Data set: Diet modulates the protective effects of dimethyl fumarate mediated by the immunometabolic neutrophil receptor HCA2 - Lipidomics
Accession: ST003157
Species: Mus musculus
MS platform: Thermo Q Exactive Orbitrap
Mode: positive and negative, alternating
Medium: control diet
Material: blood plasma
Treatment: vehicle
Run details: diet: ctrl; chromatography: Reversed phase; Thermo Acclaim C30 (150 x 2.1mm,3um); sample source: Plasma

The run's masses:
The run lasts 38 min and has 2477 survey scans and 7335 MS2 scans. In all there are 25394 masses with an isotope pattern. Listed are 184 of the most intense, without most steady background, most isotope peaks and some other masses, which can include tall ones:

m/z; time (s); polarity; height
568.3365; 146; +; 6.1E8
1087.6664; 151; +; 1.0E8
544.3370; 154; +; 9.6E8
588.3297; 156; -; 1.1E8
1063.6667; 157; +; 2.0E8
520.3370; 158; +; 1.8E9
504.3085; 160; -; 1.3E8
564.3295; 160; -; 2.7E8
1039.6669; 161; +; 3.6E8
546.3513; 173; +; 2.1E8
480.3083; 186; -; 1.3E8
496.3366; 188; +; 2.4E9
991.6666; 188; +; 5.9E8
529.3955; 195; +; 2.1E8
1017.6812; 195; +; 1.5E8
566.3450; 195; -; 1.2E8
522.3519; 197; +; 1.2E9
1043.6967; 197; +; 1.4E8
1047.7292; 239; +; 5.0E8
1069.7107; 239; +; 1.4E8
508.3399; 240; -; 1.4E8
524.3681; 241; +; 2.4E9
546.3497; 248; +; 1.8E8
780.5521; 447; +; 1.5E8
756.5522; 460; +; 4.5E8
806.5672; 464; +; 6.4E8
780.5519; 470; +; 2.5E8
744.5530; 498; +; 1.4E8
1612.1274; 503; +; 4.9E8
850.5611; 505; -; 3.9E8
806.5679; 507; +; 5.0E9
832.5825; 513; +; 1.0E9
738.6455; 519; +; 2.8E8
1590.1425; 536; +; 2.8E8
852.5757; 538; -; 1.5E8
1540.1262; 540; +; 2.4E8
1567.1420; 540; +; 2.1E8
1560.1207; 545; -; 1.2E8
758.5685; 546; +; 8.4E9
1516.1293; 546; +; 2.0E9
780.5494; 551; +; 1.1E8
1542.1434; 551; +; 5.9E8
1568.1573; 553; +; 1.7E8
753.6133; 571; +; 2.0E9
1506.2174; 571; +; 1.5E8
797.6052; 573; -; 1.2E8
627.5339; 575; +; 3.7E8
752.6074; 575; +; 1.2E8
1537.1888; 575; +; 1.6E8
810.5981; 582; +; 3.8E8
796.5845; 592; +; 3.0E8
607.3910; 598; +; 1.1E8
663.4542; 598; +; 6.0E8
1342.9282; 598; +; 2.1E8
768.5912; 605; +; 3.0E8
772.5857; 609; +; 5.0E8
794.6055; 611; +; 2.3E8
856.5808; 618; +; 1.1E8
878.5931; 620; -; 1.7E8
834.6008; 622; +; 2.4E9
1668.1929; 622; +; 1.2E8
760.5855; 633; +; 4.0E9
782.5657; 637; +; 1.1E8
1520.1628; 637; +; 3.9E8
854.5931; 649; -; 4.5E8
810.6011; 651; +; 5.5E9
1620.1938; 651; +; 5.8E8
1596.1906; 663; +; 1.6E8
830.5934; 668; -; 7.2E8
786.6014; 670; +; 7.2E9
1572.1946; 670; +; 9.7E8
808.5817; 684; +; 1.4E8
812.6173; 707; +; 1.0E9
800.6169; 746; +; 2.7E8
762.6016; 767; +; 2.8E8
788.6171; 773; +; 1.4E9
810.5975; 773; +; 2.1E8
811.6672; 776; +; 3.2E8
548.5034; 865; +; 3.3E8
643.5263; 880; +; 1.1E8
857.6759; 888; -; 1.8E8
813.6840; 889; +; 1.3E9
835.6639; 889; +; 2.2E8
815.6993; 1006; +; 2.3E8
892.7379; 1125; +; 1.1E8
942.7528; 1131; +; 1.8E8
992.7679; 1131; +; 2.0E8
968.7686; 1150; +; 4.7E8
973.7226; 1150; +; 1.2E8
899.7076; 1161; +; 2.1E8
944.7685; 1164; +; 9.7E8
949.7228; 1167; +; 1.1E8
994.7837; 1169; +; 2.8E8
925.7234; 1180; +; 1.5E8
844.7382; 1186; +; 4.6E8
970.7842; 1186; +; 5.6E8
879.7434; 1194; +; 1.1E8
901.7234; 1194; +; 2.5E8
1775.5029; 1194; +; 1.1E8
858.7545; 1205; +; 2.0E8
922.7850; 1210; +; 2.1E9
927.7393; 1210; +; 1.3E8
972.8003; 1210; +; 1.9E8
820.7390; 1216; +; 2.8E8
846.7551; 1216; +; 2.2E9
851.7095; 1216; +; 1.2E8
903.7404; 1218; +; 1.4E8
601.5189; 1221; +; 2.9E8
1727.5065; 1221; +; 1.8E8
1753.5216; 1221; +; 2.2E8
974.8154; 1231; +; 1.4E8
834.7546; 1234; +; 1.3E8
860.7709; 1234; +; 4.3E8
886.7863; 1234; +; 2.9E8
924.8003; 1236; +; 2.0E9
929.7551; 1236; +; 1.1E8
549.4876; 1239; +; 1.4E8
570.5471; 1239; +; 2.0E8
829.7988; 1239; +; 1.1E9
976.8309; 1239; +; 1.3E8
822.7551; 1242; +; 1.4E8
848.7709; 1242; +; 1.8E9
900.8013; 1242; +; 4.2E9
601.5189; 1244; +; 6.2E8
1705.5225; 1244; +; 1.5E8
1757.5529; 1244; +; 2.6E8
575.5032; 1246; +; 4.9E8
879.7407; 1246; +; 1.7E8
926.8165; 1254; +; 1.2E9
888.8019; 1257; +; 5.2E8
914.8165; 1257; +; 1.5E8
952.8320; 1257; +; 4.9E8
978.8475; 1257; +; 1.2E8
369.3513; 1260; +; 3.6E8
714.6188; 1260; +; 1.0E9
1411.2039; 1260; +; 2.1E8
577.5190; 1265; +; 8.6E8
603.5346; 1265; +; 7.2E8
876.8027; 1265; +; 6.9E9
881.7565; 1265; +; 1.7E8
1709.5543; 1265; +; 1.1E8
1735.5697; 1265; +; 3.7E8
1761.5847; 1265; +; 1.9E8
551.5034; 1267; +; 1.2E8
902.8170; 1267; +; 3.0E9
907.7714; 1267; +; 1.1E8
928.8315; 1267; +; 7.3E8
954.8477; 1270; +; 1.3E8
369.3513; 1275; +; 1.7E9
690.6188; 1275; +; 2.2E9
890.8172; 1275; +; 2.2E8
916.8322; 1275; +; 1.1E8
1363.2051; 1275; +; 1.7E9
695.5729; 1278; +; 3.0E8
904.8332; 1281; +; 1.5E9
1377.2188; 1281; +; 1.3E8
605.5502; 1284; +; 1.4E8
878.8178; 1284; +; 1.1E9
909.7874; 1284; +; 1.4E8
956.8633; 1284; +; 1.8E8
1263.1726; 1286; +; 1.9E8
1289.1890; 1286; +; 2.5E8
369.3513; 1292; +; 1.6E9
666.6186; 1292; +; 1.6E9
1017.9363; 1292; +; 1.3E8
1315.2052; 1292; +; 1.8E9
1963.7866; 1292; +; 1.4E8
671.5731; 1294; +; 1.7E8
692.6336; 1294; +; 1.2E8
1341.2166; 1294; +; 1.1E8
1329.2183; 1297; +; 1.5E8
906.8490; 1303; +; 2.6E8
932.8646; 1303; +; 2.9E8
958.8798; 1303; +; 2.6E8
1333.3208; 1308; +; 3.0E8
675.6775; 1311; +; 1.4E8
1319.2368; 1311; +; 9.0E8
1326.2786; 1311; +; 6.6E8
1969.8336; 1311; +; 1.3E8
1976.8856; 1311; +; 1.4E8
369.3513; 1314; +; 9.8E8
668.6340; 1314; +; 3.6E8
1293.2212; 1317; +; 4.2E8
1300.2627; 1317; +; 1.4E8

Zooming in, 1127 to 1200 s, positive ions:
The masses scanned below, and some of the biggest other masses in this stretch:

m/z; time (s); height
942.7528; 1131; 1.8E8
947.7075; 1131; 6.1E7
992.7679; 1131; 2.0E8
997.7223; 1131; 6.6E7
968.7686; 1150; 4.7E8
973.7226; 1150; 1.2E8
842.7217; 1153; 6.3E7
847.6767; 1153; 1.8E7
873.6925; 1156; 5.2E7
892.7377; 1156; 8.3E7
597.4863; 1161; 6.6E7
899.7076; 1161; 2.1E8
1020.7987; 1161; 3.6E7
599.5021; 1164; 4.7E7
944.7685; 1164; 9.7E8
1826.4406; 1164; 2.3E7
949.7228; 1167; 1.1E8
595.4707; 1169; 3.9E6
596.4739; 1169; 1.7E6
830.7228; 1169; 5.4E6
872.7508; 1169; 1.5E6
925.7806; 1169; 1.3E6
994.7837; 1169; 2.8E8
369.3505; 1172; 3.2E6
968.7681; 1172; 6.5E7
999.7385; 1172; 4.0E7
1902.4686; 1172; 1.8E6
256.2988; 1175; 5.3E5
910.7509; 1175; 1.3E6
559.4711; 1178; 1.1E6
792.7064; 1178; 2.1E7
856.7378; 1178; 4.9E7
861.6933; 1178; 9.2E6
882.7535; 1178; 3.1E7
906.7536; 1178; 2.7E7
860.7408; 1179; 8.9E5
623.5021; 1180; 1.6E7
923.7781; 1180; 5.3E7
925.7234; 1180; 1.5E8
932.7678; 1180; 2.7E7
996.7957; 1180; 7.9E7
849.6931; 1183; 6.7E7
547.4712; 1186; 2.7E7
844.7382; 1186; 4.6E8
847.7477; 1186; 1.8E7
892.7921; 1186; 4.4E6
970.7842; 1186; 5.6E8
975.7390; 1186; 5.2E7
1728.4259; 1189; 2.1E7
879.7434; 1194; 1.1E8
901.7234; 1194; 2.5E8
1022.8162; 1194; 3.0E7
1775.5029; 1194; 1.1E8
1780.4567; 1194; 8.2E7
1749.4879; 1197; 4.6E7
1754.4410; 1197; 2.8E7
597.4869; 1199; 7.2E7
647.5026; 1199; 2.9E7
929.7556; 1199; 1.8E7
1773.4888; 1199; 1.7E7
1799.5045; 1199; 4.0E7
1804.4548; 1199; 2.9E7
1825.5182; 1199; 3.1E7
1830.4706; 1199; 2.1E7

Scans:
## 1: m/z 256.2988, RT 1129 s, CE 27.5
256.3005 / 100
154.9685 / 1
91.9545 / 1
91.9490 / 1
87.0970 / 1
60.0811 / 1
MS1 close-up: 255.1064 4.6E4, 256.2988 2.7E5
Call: Ion formula probably C17H38N+.

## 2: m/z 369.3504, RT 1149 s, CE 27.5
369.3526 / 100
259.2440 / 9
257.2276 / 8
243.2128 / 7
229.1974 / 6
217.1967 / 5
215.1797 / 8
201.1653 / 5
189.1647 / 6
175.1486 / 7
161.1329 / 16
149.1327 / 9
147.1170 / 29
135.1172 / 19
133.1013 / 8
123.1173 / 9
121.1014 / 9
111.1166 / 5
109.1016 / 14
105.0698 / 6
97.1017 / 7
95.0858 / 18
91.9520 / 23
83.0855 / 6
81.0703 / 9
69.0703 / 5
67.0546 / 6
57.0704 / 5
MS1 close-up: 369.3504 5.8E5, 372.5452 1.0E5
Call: Tentatively 5-beta-cholestan-3-beta,6-beta-diol, CC(C)CCCC(C)C1CCC2C3CC(O)C4CC(O)CCC4(C)C3CCC12C or a related isomer (C27H48O2, [M+H-2H2O]+). Estimated probability 0.66.
Annotated peaks:
  369.3526: C27H45+ precursor
  259.2440: C19H31+ (C8H14 lost)
  257.2276: C19H29+ (C8H16 lost)
  243.2128: C18H27+ (C9H18 lost)
  229.1974: C17H25+ (C10H20 lost)
  217.1967: C16H25+ (C11H20 lost)
  215.1797: C16H23+ (C11H22 lost)
  201.1653: C15H21+ (C12H24 lost)
  189.1647: C14H21+ (C13H24 lost)
  175.1486: C13H19+ (C14H26 lost)
  161.1329: C12H17+
  149.1327: C11H17+
  147.1170: C11H15+
  135.1172: C10H15+
  133.1013: C10H13+
  123.1173: C9H15+
  121.1014: C9H13+
  111.1166: C8H15+
  109.1016: C8H13+
  105.0698: C8H9+
  97.1017: C7H13+
  95.0858: C7H11+
  83.0855: C6H11+
  81.0703: C6H9+
  69.0703: C5H9+
  67.0546: C5H7+
  57.0704: C4H9+

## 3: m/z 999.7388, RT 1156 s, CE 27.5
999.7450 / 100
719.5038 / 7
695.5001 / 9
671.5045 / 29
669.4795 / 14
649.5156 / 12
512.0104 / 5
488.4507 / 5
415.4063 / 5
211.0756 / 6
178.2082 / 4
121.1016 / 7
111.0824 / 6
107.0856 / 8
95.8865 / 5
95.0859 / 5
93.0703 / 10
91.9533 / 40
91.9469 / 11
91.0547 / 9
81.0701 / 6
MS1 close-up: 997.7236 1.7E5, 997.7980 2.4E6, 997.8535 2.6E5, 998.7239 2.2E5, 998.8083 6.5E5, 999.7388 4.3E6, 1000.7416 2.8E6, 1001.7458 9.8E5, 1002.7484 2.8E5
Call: Ion formula C65H100NaO6+; adduct and structure open. This scan alone may not settle the call. Estimated probability 0.92.
Annotated peaks:
  999.7450: C65H100NaO6+ precursor
  695.5001: C45H68NaO4+
  649.5156: C41H70NaO4+
  211.0756: C14H11O2+
  121.1016: C9H13+
  107.0856: C8H11+
  95.0859: C7H11+
  93.0703: C7H9+
  91.0547: C7H7+
  81.0701: C6H9+

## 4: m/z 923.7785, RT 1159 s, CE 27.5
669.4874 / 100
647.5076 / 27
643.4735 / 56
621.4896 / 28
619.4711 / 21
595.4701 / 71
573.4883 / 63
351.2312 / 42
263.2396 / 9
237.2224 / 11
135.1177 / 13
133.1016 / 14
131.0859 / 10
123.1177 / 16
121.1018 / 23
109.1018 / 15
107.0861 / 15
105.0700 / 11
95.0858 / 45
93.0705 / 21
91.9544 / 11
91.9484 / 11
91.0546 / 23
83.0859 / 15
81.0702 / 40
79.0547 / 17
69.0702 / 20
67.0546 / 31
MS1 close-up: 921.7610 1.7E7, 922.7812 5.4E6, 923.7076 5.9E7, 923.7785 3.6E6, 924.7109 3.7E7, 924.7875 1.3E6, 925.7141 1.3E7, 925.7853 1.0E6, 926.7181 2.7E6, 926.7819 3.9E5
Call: Ion formula probably C58H103N2O6+. Another ion of the same compound would help confirm this. Estimated probability 0.88. The spectrum may be mixed.
Annotated peaks:
  669.4874: C40H65N2O6+
  643.4735: C38H63N2O6+
  619.4711: C36H63N2O6+
  263.2396: C18H31O+
  237.2224: C16H29O+
  135.1177: C10H15+
  133.1016: C10H13+
  131.0859: C10H11+
  123.1177: C9H15+
  121.1018: C9H13+
  109.1018: C8H13+
  107.0861: C8H11+
  105.0700: C8H9+
  95.0858: C7H11+
  93.0705: C7H9+
  91.0546: C7H7+
  83.0859: C6H11+
  81.0702: C6H9+
  79.0547: C6H7+
  69.0702: C5H9+
  67.0546: C5H7+

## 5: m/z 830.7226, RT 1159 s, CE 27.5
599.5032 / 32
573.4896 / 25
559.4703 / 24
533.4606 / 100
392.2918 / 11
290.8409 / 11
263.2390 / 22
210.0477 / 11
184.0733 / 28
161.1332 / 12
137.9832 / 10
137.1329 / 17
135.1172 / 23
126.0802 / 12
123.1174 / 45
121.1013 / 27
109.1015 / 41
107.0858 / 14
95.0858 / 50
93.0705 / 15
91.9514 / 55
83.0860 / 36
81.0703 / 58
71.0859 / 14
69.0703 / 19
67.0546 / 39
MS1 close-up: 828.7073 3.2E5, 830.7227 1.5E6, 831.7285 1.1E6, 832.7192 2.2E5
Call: triacylglycerol; TG 49:4; C52H92O6; [M+NH4]+.
Annotated peaks:
  599.5032: C39H67O4+
  573.4896: C37H65O4+
  559.4703: C36H63O4+
  533.4606: C34H61O4+
  392.2918: C24H40O4+•
  263.2390: C18H31O+
  161.1332: C12H17+
  137.1329: C10H17+
  135.1172: C10H15+
  123.1174: C9H15+
  121.1013: C9H13+
  109.1015: C8H13+
  107.0858: C8H11+
  95.0858: C7H11+
  93.0705: C7H9+
  83.0860: C6H11+
  81.0703: C6H9+
  71.0859: C5H11+
  69.0703: C5H9+
  67.0546: C5H7+

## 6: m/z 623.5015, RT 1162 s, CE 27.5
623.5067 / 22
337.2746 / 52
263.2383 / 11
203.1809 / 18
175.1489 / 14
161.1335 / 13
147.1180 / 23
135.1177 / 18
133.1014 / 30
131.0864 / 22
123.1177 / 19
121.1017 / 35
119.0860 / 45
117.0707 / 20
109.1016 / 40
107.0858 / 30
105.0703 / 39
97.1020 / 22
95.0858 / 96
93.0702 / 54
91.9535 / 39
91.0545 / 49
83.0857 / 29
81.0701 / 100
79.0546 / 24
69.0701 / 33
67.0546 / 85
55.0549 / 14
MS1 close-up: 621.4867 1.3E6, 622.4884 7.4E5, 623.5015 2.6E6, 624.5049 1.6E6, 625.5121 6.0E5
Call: Ion formula C41H67O4+; adduct and structure open. Estimated probability 0.97.
Annotated peaks:
  623.5067: C41H67O4+ precursor
  337.2746: C21H37O3+
  263.2383: C18H31O+
  203.1809: C15H23+
  175.1489: C13H19+
  161.1335: C12H17+
  147.1180: C11H15+
  135.1177: C10H15+
  133.1014: C10H13+
  131.0864: C10H11+
  123.1177: C9H15+
  121.1017: C9H13+
  119.0860: C9H11+
  117.0707: C9H9+
  109.1016: C8H13+
  107.0858: C8H11+
  105.0703: C8H9+
  97.1020: C7H13+
  95.0858: C7H11+
  93.0702: C7H9+
  91.0545: C7H7+
  83.0857: C6H11+
  81.0701: C6H9+
  79.0546: C6H7+
  69.0701: C5H9+
  67.0546: C5H7+
  55.0549: C4H7+

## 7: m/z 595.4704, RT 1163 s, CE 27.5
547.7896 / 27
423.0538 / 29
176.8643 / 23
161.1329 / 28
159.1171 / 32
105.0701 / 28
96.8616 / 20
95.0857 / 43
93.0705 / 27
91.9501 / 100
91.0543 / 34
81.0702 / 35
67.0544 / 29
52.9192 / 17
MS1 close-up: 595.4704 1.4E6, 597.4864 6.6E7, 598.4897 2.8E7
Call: Small ions: 161.1329 C12H17+, 159.1171 C12H15+, 105.0701 C8H9+, 95.0857 C7H11+, 93.0705 C7H9+, 91.0543 C7H7+, 81.0702 C6H9+, 67.0544 C5H7+. Often a marker: 91.0543 (benzyl or tropylium); isomers are possible. No formula scored well. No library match.

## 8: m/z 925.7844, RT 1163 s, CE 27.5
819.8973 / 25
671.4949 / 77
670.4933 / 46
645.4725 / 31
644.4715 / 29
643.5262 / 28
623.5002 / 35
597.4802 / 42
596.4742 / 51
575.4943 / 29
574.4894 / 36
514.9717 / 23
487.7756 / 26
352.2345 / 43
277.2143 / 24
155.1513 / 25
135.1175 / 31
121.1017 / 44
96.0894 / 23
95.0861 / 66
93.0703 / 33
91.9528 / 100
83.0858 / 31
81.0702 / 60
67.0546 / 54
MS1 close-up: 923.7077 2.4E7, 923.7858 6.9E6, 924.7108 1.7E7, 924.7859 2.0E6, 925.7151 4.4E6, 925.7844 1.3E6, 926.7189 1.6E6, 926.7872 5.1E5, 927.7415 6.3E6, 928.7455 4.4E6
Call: Small ions: 135.1175 C10H15+, 121.1017 C9H13+, 95.0861 C7H11+, 93.0703 C7H9+, 83.0858 C6H11+, 81.0702 C6H9+, 67.0546 C5H7+. No formula scored well. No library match. The spectrum may be mixed.

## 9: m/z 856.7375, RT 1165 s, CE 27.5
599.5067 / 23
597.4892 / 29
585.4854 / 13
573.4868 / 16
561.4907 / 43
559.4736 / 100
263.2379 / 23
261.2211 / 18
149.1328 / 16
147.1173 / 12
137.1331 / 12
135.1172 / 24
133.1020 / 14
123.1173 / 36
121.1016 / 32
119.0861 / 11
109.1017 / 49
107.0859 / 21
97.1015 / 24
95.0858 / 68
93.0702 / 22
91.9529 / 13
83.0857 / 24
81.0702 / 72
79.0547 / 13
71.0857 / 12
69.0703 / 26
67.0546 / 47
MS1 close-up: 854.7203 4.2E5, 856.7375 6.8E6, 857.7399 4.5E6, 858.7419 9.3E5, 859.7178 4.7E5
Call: triacylglycerol; TG 51:5; C54H94O6; [M+NH4]+. Only the total of carbons and double bonds is known.
Annotated peaks:
  599.5067: C39H67O4+
  597.4892: C39H65O4+
  585.4854: C38H65O4+
  573.4868: C37H65O4+
  561.4907: C36H65O4+
  559.4736: C36H63O4+
  263.2379: C18H31O+
  261.2211: C18H29O+
  149.1328: C11H17+
  147.1173: C11H15+
  137.1331: C10H17+
  135.1172: C10H15+
  133.1020: C10H13+
  123.1173: C9H15+
  121.1016: C9H13+
  119.0861: C9H11+
  109.1017: C8H13+
  107.0859: C8H11+
  97.1015: C7H13+
  95.0858: C7H11+
  93.0702: C7H9+
  83.0857: C6H11+
  81.0702: C6H9+
  79.0547: C6H7+
  71.0857: C5H11+
  69.0703: C5H9+
  67.0546: C5H7+

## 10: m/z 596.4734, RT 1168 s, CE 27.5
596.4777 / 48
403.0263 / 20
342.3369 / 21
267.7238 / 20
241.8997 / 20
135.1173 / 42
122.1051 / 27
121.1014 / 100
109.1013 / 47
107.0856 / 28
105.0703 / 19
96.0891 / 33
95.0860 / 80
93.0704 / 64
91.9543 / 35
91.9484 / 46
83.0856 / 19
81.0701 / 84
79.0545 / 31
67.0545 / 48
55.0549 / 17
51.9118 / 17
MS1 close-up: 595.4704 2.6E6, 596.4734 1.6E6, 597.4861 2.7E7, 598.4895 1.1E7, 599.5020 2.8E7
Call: Small ions: 135.1173 C10H15+, 121.1014 C9H13+, 109.1013 C8H13+, 107.0856 C8H11+, 105.0703 C8H9+, 95.0860 C7H11+, 93.0704 C7H9+, 83.0856 C6H11+, 81.0701 C6H9+, 79.0545 C6H7+, 67.0545 C5H7+, 55.0549 C4H7+. No formula scored well. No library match.

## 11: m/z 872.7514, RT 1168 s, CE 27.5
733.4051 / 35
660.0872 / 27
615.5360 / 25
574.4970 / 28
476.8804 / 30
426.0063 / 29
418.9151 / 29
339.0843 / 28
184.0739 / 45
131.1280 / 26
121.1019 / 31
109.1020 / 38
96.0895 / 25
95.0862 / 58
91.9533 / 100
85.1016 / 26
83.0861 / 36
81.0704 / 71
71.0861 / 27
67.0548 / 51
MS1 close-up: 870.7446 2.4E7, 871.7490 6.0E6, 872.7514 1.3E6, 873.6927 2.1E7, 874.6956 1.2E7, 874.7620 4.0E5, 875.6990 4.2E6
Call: Small ions: 121.1019 C9H13+, 109.1020 C8H13+, 95.0862 C7H11+, 85.1016 C6H13+, 83.0861 C6H11+, 81.0704 C6H9+, 71.0861 C5H11+, 67.0548 C5H7+. No formula scored well. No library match.

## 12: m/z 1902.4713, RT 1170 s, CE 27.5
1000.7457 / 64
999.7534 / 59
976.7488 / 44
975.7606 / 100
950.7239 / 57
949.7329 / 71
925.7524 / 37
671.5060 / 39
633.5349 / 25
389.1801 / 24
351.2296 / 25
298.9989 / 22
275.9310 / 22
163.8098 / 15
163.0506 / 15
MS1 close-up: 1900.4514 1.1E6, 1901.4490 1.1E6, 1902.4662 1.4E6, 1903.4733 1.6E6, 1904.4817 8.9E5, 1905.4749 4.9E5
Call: Ion formula probably C126H197O12+. Another ion of the same compound would help confirm this. Some main peaks are unassigned, so the spectrum may be mixed.

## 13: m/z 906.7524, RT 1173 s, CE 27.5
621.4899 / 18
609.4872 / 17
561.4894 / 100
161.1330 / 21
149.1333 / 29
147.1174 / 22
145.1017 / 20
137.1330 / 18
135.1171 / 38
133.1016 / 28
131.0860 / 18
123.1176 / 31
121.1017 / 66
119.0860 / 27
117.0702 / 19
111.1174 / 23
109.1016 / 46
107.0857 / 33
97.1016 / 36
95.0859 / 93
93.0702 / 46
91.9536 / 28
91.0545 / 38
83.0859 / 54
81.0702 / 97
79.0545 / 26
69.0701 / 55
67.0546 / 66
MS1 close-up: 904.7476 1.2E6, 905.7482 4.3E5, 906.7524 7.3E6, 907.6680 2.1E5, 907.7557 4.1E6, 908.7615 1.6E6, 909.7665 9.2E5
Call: Ion formula probably C58H100NO6+.
Annotated peaks:
  621.4899: C41H65O4+
  609.4872: C40H65O4+
  561.4894: C36H65O4+
  161.1330: C12H17+
  149.1333: C11H17+
  147.1174: C11H15+
  145.1017: C11H13+
  137.1330: C10H17+
  135.1171: C10H15+
  133.1016: C10H13+
  131.0860: C10H11+
  123.1176: C9H15+
  121.1017: C9H13+
  119.0860: C9H11+
  117.0702: C9H9+
  111.1174: C8H15+
  109.1016: C8H13+
  107.0857: C8H11+
  97.1016: C7H13+
  95.0859: C7H11+
  93.0702: C7H9+
  91.0545: C7H7+
  83.0859: C6H11+
  81.0702: C6H9+
  79.0545: C6H7+
  69.0701: C5H9+
  67.0546: C5H7+

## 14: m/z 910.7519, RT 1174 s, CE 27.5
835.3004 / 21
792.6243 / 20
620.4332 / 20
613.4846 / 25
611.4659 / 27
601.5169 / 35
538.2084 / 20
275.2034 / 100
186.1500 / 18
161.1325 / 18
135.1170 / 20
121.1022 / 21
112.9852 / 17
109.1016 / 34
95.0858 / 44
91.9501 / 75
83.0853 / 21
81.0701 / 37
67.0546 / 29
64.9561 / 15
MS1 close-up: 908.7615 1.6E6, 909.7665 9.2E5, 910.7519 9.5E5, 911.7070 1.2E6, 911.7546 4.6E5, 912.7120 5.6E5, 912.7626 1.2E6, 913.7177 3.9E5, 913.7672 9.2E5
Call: Small ions: 135.1170 C10H15+, 121.1022 C9H13+, 109.1016 C8H13+, 95.0858 C7H11+, 83.0853 C6H11+, 81.0701 C6H9+, 67.0546 C5H7+. No formula scored well. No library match.

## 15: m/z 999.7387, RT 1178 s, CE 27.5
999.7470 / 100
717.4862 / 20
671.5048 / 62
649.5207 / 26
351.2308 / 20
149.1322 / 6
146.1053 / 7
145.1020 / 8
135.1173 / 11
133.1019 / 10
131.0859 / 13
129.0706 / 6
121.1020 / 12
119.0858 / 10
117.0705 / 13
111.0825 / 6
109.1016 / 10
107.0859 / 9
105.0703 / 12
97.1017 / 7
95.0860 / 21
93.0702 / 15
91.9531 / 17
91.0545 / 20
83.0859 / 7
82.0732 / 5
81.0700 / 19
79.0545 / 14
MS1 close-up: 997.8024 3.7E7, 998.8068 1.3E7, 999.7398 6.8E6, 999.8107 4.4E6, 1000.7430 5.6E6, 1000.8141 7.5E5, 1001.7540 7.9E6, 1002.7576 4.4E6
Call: C65H100NaO6+; most likely C65H100O6 as [M+Na]+. No structure assigned. Estimated probability 0.91. Likely class: Glycerolipids.
Annotated peaks:
  999.7470: C65H100NaO6+ precursor
  149.1322: C11H17+
  145.1020: C11H13+
  135.1173: C10H15+
  133.1019: C10H13+
  131.0859: C10H11+
  129.0706: C10H9+
  121.1020: C9H13+
  119.0858: C9H11+
  117.0705: C9H9+
  109.1016: C8H13+
  107.0859: C8H11+
  105.0703: C8H9+
  97.1017: C7H13+
  95.0860: C7H11+
  93.0702: C7H9+
  91.0545: C7H7+
  83.0859: C6H11+
  81.0700: C6H9+
  79.0545: C6H7+

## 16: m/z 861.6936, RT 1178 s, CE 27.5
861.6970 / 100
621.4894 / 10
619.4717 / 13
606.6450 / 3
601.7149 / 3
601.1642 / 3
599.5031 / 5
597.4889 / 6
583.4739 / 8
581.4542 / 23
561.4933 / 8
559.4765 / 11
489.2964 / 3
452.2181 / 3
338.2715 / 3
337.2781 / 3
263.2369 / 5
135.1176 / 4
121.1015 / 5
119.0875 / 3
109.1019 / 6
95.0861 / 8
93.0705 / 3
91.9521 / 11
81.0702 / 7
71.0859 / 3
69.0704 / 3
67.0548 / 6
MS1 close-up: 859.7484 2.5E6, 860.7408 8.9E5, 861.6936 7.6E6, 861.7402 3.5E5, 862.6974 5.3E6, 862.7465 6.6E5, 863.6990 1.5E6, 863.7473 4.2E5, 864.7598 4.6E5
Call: This mass peaks at the same time as that of scan 9, and together they fit one molecule, C54H94O6, as [M+NH4]+ there and [M+Na]+ here. The ion is then C54H94NaO6+.
Annotated peaks:
  861.6970: C54H94NaO6+ precursor
  619.4717: C39H64NaO4+
  561.4933: C36H65O4+
  559.4765: C36H63O4+
  135.1176: C10H15+
  121.1015: C9H13+
  109.1019: C8H13+
  95.0861: C7H11+
  93.0705: C7H9+
  81.0702: C6H9+
  71.0859: C5H11+
  69.0704: C5H9+
  67.0548: C5H7+

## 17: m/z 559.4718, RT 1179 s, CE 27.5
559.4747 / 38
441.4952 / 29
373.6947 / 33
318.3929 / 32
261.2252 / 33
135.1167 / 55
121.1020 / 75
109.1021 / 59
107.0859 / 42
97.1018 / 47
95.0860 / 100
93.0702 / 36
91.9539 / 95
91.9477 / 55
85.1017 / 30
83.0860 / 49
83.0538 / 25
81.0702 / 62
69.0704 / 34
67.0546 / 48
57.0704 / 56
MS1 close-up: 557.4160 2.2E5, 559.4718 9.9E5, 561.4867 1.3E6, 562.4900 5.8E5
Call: Small ions: 121.1020 C9H13+, 109.1021 C8H13+, 107.0859 C8H11+, 97.1018 C7H13+, 95.0860 C7H11+, 93.0702 C7H9+, 85.1017 C6H13+, 83.0860 C6H11+, 81.0702 C6H9+, 69.0704 C5H9+, 67.0546 C5H7+, 57.0704 C4H9+. No formula scored well. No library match.

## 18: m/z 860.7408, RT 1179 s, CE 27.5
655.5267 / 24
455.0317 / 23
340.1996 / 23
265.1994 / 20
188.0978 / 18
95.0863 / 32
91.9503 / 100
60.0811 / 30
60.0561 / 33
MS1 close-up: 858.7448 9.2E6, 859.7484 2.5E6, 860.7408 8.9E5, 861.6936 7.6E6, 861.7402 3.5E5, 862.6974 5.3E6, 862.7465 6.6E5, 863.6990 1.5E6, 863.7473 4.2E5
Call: Small ions: 95.0863 C7H11+, 60.0811 C3H10N+. No formula scored well. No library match.

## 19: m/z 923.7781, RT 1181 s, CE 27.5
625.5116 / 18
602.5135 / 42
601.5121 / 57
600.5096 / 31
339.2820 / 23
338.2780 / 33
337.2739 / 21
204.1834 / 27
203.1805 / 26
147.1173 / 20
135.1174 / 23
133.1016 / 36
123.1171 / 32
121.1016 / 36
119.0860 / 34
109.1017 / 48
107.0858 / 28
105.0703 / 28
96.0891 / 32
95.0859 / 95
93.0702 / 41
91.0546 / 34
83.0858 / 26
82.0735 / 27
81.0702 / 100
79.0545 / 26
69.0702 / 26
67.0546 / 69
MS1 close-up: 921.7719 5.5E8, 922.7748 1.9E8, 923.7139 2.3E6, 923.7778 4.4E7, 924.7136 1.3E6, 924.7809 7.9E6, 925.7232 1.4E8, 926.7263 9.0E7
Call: Ion formula C58H103N2O6+; adduct and structure open. Another ion of the same compound would help confirm this. Estimated probability 0.97.
Annotated peaks:
  625.5116: C40H67NO4+•
  602.5135: C38H68NO4+
  601.5121: C38H67NO4+•
  339.2820: C23H35N2+
  337.2739: C21H37O3+
  203.1805: C15H23+
  147.1173: C11H15+
  135.1174: C10H15+
  133.1016: C10H13+
  123.1171: C9H15+
  121.1016: C9H13+
  119.0860: C9H11+
  109.1017: C8H13+
  107.0858: C8H11+
  105.0703: C8H9+
  95.0859: C7H11+
  93.0702: C7H9+
  91.0546: C7H7+
  83.0858: C6H11+
  81.0702: C6H9+
  79.0545: C6H7+
  69.0702: C5H9+
  67.0546: C5H7+

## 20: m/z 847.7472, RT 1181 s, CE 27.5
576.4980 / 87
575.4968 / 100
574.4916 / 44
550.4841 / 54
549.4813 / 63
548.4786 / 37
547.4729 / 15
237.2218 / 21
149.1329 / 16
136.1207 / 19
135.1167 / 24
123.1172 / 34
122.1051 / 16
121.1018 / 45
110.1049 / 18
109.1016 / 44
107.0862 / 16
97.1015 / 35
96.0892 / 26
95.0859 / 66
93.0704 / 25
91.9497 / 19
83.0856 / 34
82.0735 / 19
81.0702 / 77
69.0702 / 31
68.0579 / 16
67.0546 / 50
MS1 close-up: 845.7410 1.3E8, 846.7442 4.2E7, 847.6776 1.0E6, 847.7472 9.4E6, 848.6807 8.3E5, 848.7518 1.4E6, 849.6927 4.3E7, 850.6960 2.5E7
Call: Ion formula C52H99N2O6+; adduct and structure open. Another ion of the same compound would help confirm this. Estimated probability 0.90.
Annotated peaks:
  576.4980: C36H66NO4+
  575.4968: C32H67N2O6+
  550.4841: C34H64NO4+
  549.4813: C30H65N2O6+
  237.2218: C16H29O+
  149.1329: C11H17+
  135.1167: C10H15+
  123.1172: C9H15+
  121.1018: C9H13+
  109.1016: C8H13+
  107.0862: C8H11+
  97.1015: C7H13+
  95.0859: C7H11+
  93.0704: C7H9+
  83.0856: C6H11+
  81.0702: C6H9+
  69.0702: C5H9+
  67.0546: C5H7+

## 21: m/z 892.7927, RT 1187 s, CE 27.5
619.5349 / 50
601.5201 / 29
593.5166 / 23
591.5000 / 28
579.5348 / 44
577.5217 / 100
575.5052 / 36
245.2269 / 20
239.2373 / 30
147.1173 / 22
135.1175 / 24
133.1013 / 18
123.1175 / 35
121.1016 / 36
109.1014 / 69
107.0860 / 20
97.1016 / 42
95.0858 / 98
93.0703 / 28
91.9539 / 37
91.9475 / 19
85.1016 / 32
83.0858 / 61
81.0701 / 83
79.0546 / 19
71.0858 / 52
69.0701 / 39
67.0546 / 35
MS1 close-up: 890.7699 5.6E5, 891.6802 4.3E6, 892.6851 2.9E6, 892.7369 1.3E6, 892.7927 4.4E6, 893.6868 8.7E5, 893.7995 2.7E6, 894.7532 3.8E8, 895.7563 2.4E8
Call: Ion formula probably C55H106NO7+.
Annotated peaks:
  619.5349: C39H71O5+
  593.5166: C37H69O5+
  591.5000: C37H67O5+
  579.5348: C37H71O4+
  577.5217: C37H69O4+
  575.5052: C37H67O4+
  245.2269: C18H29+
  239.2373: C16H31O+
  147.1173: C11H15+
  135.1175: C10H15+
  133.1013: C10H13+
  123.1175: C9H15+
  121.1016: C9H13+
  109.1014: C8H13+
  107.0860: C8H11+
  97.1016: C7H13+
  95.0858: C7H11+
  93.0703: C7H9+
  85.1016: C6H13+
  83.0858: C6H11+
  81.0701: C6H9+
  79.0546: C6H7+
  71.0858: C5H11+
  69.0701: C5H9+
  67.0546: C5H7+

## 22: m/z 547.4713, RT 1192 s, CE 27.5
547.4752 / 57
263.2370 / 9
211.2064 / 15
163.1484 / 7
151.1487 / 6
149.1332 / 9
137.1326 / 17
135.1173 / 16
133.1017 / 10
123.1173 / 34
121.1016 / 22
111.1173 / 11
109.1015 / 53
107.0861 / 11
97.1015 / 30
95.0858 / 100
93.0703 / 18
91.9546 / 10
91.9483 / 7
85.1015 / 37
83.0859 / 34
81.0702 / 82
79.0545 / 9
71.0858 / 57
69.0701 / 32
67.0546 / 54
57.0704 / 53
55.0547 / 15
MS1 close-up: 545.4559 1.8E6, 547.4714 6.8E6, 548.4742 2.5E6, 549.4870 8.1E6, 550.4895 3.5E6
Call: Ion formula C35H63O4+; adduct and structure open. Estimated probability 0.99.
Annotated peaks:
  547.4752: C35H63O4+ precursor
  263.2370: C18H31O+
  211.2064: C14H27O+
  163.1484: C12H19+
  151.1487: C11H19+
  149.1332: C11H17+
  137.1326: C10H17+
  135.1173: C10H15+
  133.1017: C10H13+
  123.1173: C9H15+
  121.1016: C9H13+
  111.1173: C8H15+
  109.1015: C8H13+
  107.0861: C8H11+
  97.1015: C7H13+
  95.0858: C7H11+
  93.0703: C7H9+
  85.1015: C6H13+
  83.0859: C6H11+
  81.0702: C6H9+
  79.0545: C6H7+
  71.0858: C5H11+
  69.0701: C5H9+
  67.0546: C5H7+
  57.0704: C4H9+
  55.0547: C4H7+

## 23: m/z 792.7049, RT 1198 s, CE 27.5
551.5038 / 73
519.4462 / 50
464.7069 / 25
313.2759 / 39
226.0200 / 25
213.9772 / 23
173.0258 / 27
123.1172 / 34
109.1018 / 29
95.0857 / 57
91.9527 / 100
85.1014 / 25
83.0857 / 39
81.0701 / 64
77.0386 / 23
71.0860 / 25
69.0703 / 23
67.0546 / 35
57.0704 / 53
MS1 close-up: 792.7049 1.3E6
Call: Ion formula C49H94NO6+; adduct and structure open. This scan alone may not settle the call. Estimated probability 0.96.
Annotated peaks:
  551.5038: C35H67O4+
  519.4462: C33H59O4+
  313.2759: C19H37O3+
  123.1172: C9H15+
  109.1018: C8H13+
  95.0857: C7H11+
  85.1014: C6H13+
  83.0857: C6H11+
  81.0701: C6H9+
  77.0386: C6H5+
  71.0860: C5H11+
  69.0703: C5H9+
  67.0546: C5H7+
  57.0704: C4H9+

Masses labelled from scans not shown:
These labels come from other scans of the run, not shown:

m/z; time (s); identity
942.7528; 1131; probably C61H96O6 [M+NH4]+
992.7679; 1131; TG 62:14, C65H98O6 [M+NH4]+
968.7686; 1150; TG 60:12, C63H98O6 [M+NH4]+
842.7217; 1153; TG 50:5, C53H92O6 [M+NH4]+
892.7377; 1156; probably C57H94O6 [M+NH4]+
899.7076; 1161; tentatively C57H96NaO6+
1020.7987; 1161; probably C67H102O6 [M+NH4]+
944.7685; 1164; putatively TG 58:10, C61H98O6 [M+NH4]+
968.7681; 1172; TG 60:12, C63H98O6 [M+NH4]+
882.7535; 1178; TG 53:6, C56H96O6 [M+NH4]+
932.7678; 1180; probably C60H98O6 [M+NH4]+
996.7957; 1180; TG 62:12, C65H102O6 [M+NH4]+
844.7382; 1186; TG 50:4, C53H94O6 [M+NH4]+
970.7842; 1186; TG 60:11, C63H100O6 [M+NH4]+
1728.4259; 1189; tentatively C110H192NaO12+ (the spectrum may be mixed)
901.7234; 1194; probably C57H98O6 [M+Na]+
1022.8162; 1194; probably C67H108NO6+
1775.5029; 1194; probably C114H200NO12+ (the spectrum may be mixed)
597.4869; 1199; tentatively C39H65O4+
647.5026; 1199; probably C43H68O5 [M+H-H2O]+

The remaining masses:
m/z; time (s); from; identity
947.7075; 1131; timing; probably [M+Na]+ of the molecule that gives 942.7528 (C61H96O6)
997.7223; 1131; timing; probably [M+Na]+ of the molecule that gives 992.7679 (TG 62:14)
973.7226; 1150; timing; probably [M+Na]+ of the molecule that gives 968.7686 (TG 60:12)
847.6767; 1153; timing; probably [M+Na]+ of the molecule that gives 842.7217 (TG 50:5)
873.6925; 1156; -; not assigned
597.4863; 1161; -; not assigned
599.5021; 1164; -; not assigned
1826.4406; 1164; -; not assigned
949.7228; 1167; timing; probably [M+Na]+ of the molecule that gives 944.7685 (putatively TG 58:10)
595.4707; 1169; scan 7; not assigned
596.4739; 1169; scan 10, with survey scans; probably an isotope peak of 595.4707
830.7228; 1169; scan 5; TG 49:4, C52H92O6 [M+NH4]+
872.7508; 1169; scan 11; not assigned
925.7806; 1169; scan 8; not assigned
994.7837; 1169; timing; probably [M+NH4]+ of the molecule that gives 999.7385 (C65H100O6)
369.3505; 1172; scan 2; tentatively 5-beta-cholestan-3-beta,6-beta-diol or an isomer, C27H48O2 [M+H-2H2O]+
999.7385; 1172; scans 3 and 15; probably C65H100O6 [M+Na]+
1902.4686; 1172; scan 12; tentatively C126H197O12+ (the spectrum may be mixed)
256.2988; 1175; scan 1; tentatively C17H38N+
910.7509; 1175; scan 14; not assigned
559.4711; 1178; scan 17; not assigned
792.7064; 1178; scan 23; probably C49H94NO6+
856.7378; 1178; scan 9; TG 51:5, C54H94O6 [M+NH4]+
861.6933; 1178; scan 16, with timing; probably [M+Na]+ of the molecule that gives 856.7378 (TG 51:5)
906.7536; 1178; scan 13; tentatively C58H100NO6+
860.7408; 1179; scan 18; not assigned
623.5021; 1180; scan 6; C41H67O4+
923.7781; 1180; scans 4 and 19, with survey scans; probably an isotope peak of 920.7690, and not the ion that its scan alone suggests
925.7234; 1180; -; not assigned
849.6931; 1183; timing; probably [M+Na]+ of the molecule that gives 844.7382 (TG 50:4)
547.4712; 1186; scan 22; C35H63O4+
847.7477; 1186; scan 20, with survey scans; probably an isotope peak of 844.7382, and not the ion that its scan alone suggests
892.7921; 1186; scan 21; tentatively C55H106NO7+
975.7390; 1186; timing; probably [M+Na]+ of the molecule that gives 970.7842 (TG 60:11)
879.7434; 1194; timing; probably [M+H]+ of the molecule that gives 901.7234 (C57H98O6)
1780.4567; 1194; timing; probably [2M+Na]+ of the molecule that gives 901.7234 (C57H98O6)
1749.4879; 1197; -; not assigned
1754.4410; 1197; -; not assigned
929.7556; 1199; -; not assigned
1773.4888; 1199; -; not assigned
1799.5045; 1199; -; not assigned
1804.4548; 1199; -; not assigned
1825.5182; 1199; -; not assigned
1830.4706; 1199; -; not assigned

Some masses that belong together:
- At 1131 s, 2 masses probably come from one molecule, TG 62:14 (C65H98O6): 992.7679 [M+NH4]+ and 997.7223 [M+Na]+.
- At 1131 s, 2 masses probably come from one molecule, C61H96O6: 942.7528 [M+NH4]+ and 947.7075 [M+Na]+.
- At 1150 s, 2 masses probably come from one molecule, TG 60:12 (C63H98O6): 968.7686 [M+NH4]+ and 973.7226 [M+Na]+.
- At 1153 s, 2 masses probably come from one molecule, TG 50:5 (C53H92O6): 842.7217 [M+NH4]+ and 847.6767 [M+Na]+.
- At 1164 s, 2 masses probably come from one molecule, putatively TG 58:10 (C61H98O6): 944.7685 [M+NH4]+ and 949.7228 [M+Na]+.
- At 1172 s, 2 masses probably come from one molecule, C65H100O6: 999.7385 [M+Na]+ and 994.7837 [M+NH4]+.
- At 1178 s, 2 masses probably come from one molecule, TG 51:5 (C54H94O6): 856.7378 [M+NH4]+ and 861.6933 [M+Na]+.
- At 1186 s, 2 masses probably come from one molecule, TG 60:11 (C63H100O6): 970.7842 [M+NH4]+ and 975.7390 [M+Na]+.
- At 1186 s, 2 masses probably come from one molecule, TG 50:4 (C53H94O6): 844.7382 [M+NH4]+ and 849.6931 [M+Na]+.
- At 1194 s, 3 masses probably come from one molecule, C57H98O6: 901.7234 [M+Na]+, 879.7434 [M+H]+ and 1780.4567 [2M+Na]+.